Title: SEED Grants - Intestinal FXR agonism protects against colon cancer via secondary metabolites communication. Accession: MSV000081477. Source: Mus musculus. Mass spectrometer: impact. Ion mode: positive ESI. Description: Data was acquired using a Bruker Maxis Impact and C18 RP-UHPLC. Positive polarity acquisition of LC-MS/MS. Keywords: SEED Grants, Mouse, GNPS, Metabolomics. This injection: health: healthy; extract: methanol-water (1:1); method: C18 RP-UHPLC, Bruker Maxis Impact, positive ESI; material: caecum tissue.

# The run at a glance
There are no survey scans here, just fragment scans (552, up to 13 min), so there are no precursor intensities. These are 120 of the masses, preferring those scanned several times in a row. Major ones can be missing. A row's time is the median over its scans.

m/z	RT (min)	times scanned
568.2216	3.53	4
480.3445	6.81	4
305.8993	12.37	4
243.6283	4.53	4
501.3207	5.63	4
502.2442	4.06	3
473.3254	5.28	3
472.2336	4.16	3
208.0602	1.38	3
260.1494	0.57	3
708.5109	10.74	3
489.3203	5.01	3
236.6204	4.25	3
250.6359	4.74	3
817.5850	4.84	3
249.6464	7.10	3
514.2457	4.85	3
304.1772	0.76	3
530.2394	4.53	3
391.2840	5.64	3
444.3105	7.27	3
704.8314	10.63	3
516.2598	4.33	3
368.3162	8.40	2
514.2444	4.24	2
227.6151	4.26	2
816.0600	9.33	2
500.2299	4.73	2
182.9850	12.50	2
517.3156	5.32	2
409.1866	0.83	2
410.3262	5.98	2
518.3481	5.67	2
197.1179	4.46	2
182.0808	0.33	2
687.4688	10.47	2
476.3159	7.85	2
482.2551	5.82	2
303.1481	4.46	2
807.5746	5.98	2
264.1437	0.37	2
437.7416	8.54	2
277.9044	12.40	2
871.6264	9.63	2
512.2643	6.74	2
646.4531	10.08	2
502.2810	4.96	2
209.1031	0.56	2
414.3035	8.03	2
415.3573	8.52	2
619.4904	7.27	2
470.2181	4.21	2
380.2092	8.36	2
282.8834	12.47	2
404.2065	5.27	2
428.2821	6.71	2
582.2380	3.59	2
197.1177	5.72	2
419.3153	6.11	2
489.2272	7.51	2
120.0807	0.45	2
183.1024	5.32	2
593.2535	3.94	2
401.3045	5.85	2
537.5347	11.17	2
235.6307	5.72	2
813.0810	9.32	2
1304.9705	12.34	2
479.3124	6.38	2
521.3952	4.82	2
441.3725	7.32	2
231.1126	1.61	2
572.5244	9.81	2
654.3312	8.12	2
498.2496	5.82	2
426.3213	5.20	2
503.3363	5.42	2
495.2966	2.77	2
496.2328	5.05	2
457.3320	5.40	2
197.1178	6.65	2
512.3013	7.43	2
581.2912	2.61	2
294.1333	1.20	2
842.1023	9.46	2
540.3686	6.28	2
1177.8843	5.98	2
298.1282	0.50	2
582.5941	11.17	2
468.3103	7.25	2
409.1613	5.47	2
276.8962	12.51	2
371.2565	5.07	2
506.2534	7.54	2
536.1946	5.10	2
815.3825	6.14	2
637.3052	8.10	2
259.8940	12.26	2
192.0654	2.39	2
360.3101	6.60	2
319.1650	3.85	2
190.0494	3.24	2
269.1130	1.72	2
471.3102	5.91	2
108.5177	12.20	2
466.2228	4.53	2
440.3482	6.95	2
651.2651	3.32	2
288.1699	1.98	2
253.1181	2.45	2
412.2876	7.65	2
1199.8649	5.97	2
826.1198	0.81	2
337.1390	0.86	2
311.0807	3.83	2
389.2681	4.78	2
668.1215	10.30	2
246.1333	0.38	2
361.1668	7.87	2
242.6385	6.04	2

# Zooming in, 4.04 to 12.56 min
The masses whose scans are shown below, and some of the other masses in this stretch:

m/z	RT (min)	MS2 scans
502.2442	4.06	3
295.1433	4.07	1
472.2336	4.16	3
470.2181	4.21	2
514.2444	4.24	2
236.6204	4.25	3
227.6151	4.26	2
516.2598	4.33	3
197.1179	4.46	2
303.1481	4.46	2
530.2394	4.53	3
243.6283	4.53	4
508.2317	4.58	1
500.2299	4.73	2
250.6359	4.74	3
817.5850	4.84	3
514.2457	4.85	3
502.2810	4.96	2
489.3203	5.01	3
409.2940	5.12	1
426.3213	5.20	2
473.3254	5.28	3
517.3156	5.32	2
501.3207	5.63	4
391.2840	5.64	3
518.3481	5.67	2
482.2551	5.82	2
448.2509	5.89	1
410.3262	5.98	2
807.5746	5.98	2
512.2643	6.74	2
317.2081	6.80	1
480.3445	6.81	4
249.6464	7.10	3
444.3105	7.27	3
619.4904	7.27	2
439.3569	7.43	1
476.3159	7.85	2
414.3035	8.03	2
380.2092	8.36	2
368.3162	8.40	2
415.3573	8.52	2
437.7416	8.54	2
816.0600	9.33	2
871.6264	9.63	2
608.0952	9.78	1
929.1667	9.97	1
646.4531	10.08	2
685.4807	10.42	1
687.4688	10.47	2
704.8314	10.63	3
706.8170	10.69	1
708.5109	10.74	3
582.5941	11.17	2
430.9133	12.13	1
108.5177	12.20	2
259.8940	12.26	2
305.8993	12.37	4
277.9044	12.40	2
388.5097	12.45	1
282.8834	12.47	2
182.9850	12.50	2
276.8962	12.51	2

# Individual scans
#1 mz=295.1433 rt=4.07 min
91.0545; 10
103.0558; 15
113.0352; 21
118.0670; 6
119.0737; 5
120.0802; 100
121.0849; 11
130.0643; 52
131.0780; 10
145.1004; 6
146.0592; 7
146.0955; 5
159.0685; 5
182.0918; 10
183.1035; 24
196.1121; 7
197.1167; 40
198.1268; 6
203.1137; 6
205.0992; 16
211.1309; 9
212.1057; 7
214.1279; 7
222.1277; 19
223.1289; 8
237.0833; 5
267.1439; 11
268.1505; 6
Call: Best ion formula, uncertain: C18H19N2O2+.
Peaks:
- 91.0545 C7H7+
- 113.0352 C4H5N2O2+
- 120.0802 C8H10N+
- 130.0643 C9H8N+
- 145.1004 C11H13+
- 146.0592 C9H8NO+
- 146.0955 C10H12N+
- 183.1035 C13H13N+•
- 196.1121 C14H14N+
- 198.1268 C14H16N+
- 222.1277 C16H16N+

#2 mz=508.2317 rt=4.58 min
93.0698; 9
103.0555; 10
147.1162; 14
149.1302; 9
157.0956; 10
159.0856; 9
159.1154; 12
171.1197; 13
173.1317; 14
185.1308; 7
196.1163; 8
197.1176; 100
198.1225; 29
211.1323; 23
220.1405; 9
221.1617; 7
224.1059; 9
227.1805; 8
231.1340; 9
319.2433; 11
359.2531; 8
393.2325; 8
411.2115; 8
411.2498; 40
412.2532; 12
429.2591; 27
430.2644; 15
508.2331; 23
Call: Small ions: 173.1317 C13H17+, 147.1162 C11H15+, 93.0698 C7H9+.

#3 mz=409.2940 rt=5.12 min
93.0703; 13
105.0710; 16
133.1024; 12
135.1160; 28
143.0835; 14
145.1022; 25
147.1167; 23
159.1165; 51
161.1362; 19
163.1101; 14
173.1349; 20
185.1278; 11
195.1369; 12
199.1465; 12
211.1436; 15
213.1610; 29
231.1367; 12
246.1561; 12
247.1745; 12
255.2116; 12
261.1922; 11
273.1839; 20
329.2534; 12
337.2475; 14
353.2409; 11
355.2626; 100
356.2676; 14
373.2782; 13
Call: Ion formula C24H41O5+; adduct and structure open.

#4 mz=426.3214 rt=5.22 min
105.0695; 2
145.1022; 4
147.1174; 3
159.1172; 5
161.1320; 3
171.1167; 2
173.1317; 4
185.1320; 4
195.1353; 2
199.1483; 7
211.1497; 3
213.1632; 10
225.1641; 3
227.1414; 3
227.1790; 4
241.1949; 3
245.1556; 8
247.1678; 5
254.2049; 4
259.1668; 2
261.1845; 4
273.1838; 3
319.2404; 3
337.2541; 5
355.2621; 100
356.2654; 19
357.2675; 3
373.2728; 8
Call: [M+NH4]+ of C24H40O5: cholic acid, CC(CCC(=O)O)C1CCC2C3C(O)CC4CC(O)CCC4(C)C3CC(O)C12C, or an isomer much like it. Class: Steroids and steroid derivatives.
Ranked candidates for C24H40O5 [M+NH4]+:
- cholic acid, CC(CCC(=O)O)C1CCC2C3C(O)CC4CC(O)CCC4(C)C3CC(O)C12C 0.45
- Muricholic acid, CC(CCC(=O)O)C1CCC2C3C(O)C(O)C4CC(O)CCC4(C)C3CCC12C 0.10
- CC(CCC(=O)O)C1C(O)CC2C3C(O)CC4CCCCC4(C)C3CC(O)C21C 0.07
- CC(CCC(=O)O)C1CC(O)C2C3CCC4CC(O)CCC4(C)C3C(O)CC12C 0.05
- 1,3,12-Trihydroxycholan-24-oic acid, CC(CCC(=O)O)C1CCC2C3CCC4CC(O)CC(O)C4(C)C3CC(O)C12C 0.04
- not listed 0.29
Peaks:
- 159.1172 C12H15+
- 173.1317 C13H17+
- 185.1320 C14H17+
- 199.1483 C15H19+
- 213.1632 C16H21+
- 227.1790 C17H23+
- 355.2621 C24H35O2+
- 373.2728 C24H37O3+

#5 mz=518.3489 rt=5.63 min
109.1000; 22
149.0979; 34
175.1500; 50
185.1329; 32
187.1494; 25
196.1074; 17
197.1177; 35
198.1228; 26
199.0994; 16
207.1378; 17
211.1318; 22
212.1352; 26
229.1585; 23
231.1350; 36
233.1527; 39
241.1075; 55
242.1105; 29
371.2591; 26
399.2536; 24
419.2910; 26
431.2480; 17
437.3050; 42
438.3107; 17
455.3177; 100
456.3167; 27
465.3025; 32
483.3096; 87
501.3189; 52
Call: Best ion formula, uncertain: C30H48NO6+. A better scan would help confirm this.

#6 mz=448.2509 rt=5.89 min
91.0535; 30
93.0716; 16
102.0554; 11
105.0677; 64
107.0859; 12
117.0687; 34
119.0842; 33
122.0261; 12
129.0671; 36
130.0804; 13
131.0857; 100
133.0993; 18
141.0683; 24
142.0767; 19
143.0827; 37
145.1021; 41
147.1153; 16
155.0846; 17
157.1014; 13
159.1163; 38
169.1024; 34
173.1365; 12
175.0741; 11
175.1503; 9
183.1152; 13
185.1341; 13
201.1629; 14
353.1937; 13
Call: Small ions: 159.1163 C12H15+, 157.1014 C12H13+, 131.0857 C10H11+, 107.0859 C8H11+, 102.0554 C4H8NO2+, 91.0535 C7H7+. Possible markers: 91.0535 (benzyl or tropylium).

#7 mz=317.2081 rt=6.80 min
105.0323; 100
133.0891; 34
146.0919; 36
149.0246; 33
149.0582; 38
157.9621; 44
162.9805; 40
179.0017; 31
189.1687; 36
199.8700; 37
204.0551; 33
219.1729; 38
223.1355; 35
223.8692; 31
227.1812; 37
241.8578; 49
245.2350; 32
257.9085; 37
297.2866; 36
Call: Best ion formula, uncertain: C18H30NaO3+. A better scan would help confirm this.

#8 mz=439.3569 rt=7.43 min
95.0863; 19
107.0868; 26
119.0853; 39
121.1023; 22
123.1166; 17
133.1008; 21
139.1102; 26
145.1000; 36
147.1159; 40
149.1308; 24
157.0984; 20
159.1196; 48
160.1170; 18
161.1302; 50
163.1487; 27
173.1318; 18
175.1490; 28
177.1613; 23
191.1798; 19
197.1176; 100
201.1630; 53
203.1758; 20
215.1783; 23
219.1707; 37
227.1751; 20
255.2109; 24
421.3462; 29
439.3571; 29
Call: Ion formula C30H47O2+; adduct and structure open.

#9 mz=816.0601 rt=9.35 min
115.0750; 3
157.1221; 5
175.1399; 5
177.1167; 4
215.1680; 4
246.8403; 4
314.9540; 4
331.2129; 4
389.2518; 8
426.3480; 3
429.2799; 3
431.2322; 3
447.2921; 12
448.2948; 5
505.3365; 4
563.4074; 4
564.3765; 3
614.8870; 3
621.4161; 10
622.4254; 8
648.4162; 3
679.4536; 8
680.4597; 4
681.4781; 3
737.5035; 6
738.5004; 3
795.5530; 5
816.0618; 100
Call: Small ions: 157.1221 C9H17O2+, 115.0750 C6H11O2+.

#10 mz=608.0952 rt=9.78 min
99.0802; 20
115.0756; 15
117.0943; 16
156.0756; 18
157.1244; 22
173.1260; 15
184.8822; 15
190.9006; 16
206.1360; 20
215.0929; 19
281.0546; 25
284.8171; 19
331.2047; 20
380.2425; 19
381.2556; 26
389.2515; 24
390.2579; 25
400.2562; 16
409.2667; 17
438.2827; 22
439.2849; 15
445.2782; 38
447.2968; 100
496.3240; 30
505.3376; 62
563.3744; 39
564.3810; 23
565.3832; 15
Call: Small ions: 115.0756 C6H11O2+, 99.0802 C6H11O+.

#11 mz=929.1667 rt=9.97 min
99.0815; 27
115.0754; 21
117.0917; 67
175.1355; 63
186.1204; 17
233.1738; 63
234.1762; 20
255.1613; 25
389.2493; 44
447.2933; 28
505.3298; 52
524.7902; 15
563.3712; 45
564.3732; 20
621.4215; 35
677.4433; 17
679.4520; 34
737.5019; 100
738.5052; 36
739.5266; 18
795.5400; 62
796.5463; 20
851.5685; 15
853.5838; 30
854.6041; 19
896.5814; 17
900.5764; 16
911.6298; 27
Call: Small ions: 115.0754 C6H11O2+.

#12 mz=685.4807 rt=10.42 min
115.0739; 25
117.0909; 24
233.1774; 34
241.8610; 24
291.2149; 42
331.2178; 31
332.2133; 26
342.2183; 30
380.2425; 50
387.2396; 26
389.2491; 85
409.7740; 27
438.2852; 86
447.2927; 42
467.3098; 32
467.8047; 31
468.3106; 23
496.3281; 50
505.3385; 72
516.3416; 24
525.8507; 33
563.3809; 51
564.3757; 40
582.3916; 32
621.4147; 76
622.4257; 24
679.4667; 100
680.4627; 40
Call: Small ions: 117.0909 C6H13O2+.

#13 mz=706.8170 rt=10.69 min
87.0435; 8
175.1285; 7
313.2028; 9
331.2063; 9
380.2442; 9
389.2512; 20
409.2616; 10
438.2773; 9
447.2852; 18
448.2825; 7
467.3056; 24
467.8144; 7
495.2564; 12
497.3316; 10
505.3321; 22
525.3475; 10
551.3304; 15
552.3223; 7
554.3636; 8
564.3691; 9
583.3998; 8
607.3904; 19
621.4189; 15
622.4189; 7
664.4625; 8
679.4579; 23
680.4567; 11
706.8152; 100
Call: Small ions: 87.0435 C4H7O2+.

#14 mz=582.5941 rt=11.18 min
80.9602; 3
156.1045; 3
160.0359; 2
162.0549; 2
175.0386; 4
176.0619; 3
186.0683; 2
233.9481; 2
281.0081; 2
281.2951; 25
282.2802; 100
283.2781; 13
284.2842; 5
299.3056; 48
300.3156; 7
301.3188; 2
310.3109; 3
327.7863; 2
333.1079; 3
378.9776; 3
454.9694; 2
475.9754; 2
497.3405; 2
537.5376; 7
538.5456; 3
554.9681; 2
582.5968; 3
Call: Best ion formula, uncertain: C36H76N3O2+.

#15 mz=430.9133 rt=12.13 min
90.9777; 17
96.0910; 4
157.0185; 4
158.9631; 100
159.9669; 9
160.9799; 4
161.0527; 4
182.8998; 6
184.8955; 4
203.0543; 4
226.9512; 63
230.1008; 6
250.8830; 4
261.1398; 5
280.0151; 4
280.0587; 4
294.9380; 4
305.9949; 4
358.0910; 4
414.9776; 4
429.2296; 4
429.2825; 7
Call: Likely salt cluster ion. A better scan would help confirm this.

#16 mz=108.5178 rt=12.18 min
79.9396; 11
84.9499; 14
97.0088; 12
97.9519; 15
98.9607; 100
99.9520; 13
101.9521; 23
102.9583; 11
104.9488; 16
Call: Likely inorganic or metal-containing ion. A better scan would help confirm this.

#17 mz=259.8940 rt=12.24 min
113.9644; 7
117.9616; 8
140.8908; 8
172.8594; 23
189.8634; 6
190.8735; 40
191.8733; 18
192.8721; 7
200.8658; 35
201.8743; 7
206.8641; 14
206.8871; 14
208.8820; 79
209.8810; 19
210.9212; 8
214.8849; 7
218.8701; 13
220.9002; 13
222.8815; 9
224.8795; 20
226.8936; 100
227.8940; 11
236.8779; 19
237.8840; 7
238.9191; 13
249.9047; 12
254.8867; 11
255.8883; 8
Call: Likely inorganic or metal-containing ion.

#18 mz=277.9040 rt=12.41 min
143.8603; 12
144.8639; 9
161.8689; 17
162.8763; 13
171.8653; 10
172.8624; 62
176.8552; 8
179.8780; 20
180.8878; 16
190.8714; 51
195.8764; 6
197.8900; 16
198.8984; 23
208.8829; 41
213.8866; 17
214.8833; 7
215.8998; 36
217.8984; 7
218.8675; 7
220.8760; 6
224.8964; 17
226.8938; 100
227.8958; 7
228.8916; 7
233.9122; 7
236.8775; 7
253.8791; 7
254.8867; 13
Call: Likely inorganic or metal-containing ion.

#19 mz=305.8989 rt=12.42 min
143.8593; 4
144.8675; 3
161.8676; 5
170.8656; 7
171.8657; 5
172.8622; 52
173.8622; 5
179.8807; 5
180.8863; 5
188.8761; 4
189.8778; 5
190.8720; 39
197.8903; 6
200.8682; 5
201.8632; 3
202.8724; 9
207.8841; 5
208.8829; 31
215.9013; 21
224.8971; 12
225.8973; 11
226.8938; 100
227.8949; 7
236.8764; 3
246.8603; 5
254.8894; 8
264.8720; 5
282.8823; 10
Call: Likely inorganic or metal-containing ion.

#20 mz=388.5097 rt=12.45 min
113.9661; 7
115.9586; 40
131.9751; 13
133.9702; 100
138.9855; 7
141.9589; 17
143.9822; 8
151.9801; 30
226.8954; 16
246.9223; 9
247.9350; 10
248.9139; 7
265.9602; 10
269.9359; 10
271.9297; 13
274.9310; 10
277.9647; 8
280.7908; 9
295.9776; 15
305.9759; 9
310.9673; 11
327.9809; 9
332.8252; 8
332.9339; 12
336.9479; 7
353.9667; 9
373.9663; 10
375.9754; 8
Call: Likely inorganic or metal-containing ion.

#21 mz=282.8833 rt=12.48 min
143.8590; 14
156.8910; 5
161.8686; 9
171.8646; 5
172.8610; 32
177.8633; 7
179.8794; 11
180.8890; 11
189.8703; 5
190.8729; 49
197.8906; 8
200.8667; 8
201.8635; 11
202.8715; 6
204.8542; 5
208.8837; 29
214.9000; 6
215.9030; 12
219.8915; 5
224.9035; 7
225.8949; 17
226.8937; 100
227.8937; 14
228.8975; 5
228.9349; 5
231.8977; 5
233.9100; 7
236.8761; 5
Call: Likely inorganic or metal-containing ion.

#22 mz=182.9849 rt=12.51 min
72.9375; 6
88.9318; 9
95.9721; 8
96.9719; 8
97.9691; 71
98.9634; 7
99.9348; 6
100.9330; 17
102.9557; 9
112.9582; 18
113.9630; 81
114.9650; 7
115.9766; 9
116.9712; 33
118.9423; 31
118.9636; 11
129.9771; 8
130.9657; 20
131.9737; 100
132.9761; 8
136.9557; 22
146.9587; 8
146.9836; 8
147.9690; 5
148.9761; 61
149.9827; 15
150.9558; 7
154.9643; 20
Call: Likely inorganic or metal-containing ion.

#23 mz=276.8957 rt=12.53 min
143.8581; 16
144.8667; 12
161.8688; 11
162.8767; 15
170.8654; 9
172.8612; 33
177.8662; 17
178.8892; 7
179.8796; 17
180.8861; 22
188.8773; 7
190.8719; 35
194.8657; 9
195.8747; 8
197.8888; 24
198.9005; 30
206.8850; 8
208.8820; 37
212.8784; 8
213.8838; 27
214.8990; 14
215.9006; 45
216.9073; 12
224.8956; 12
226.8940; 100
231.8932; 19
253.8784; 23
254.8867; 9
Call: Likely inorganic or metal-containing ion.

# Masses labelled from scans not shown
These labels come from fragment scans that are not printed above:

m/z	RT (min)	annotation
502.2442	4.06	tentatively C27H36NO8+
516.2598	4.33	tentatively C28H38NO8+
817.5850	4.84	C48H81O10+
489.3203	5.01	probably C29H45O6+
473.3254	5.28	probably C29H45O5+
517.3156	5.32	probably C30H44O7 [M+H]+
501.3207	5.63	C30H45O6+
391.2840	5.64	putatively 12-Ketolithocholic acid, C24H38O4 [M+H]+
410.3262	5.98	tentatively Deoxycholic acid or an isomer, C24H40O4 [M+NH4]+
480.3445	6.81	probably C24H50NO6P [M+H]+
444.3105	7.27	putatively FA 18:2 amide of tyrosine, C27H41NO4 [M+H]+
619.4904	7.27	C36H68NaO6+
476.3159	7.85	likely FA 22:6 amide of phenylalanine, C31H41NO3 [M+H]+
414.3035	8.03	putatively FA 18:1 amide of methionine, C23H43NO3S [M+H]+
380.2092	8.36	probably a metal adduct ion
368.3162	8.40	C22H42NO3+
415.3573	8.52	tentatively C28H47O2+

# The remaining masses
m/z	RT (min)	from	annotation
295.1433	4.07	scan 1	tentatively C18H19N2O2+
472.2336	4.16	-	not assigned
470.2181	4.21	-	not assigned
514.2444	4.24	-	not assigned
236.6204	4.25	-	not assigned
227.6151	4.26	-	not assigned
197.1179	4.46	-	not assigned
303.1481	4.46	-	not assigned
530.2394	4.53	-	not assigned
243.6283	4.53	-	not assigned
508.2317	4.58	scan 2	not assigned
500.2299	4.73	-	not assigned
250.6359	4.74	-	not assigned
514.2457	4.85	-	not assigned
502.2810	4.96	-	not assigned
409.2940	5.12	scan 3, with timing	probably [M+H]+ of the molecule that gives 426.3213 (cholic acid or an isomer)
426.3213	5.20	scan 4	cholic acid or an isomer, C24H40O5 [M+NH4]+
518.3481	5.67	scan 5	tentatively C30H48NO6+
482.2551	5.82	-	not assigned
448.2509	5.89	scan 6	not assigned
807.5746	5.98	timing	probably [2M+Na]+ of the molecule that gives 410.3262 (tentatively Deoxycholic acid or an isomer)
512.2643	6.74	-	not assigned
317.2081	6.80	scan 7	tentatively C18H30NaO3+
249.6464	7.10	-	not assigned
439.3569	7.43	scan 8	probably C30H47O2+
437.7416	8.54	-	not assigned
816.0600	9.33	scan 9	not assigned
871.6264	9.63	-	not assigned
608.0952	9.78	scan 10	not assigned
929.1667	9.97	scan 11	not assigned
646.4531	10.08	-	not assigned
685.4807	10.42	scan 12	not assigned
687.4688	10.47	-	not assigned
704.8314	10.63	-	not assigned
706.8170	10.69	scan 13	not assigned
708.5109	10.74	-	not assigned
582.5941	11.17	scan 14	tentatively C36H76N3O2+
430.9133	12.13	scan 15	probably a salt cluster ion
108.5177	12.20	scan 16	probably an inorganic or metal-containing ion
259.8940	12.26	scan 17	probably an inorganic or metal-containing ion
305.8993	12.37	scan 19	probably an inorganic or metal-containing ion
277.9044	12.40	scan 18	probably an inorganic or metal-containing ion
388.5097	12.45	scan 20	probably an inorganic or metal-containing ion
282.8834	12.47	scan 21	probably an inorganic or metal-containing ion
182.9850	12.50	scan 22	probably an inorganic or metal-containing ion
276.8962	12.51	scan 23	probably an inorganic or metal-containing ion

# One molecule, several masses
- At 5.20 min, 2 masses probably come from one molecule, cholic acid or an isomer (C24H40O5): 426.3213 [M+NH4]+ and 409.2940 [M+H]+.
- At 5.98 min, 2 masses probably come from one molecule, tentatively Deoxycholic acid or an isomer (C24H40O4): 410.3262 [M+NH4]+ and 807.5746 [2M+Na]+.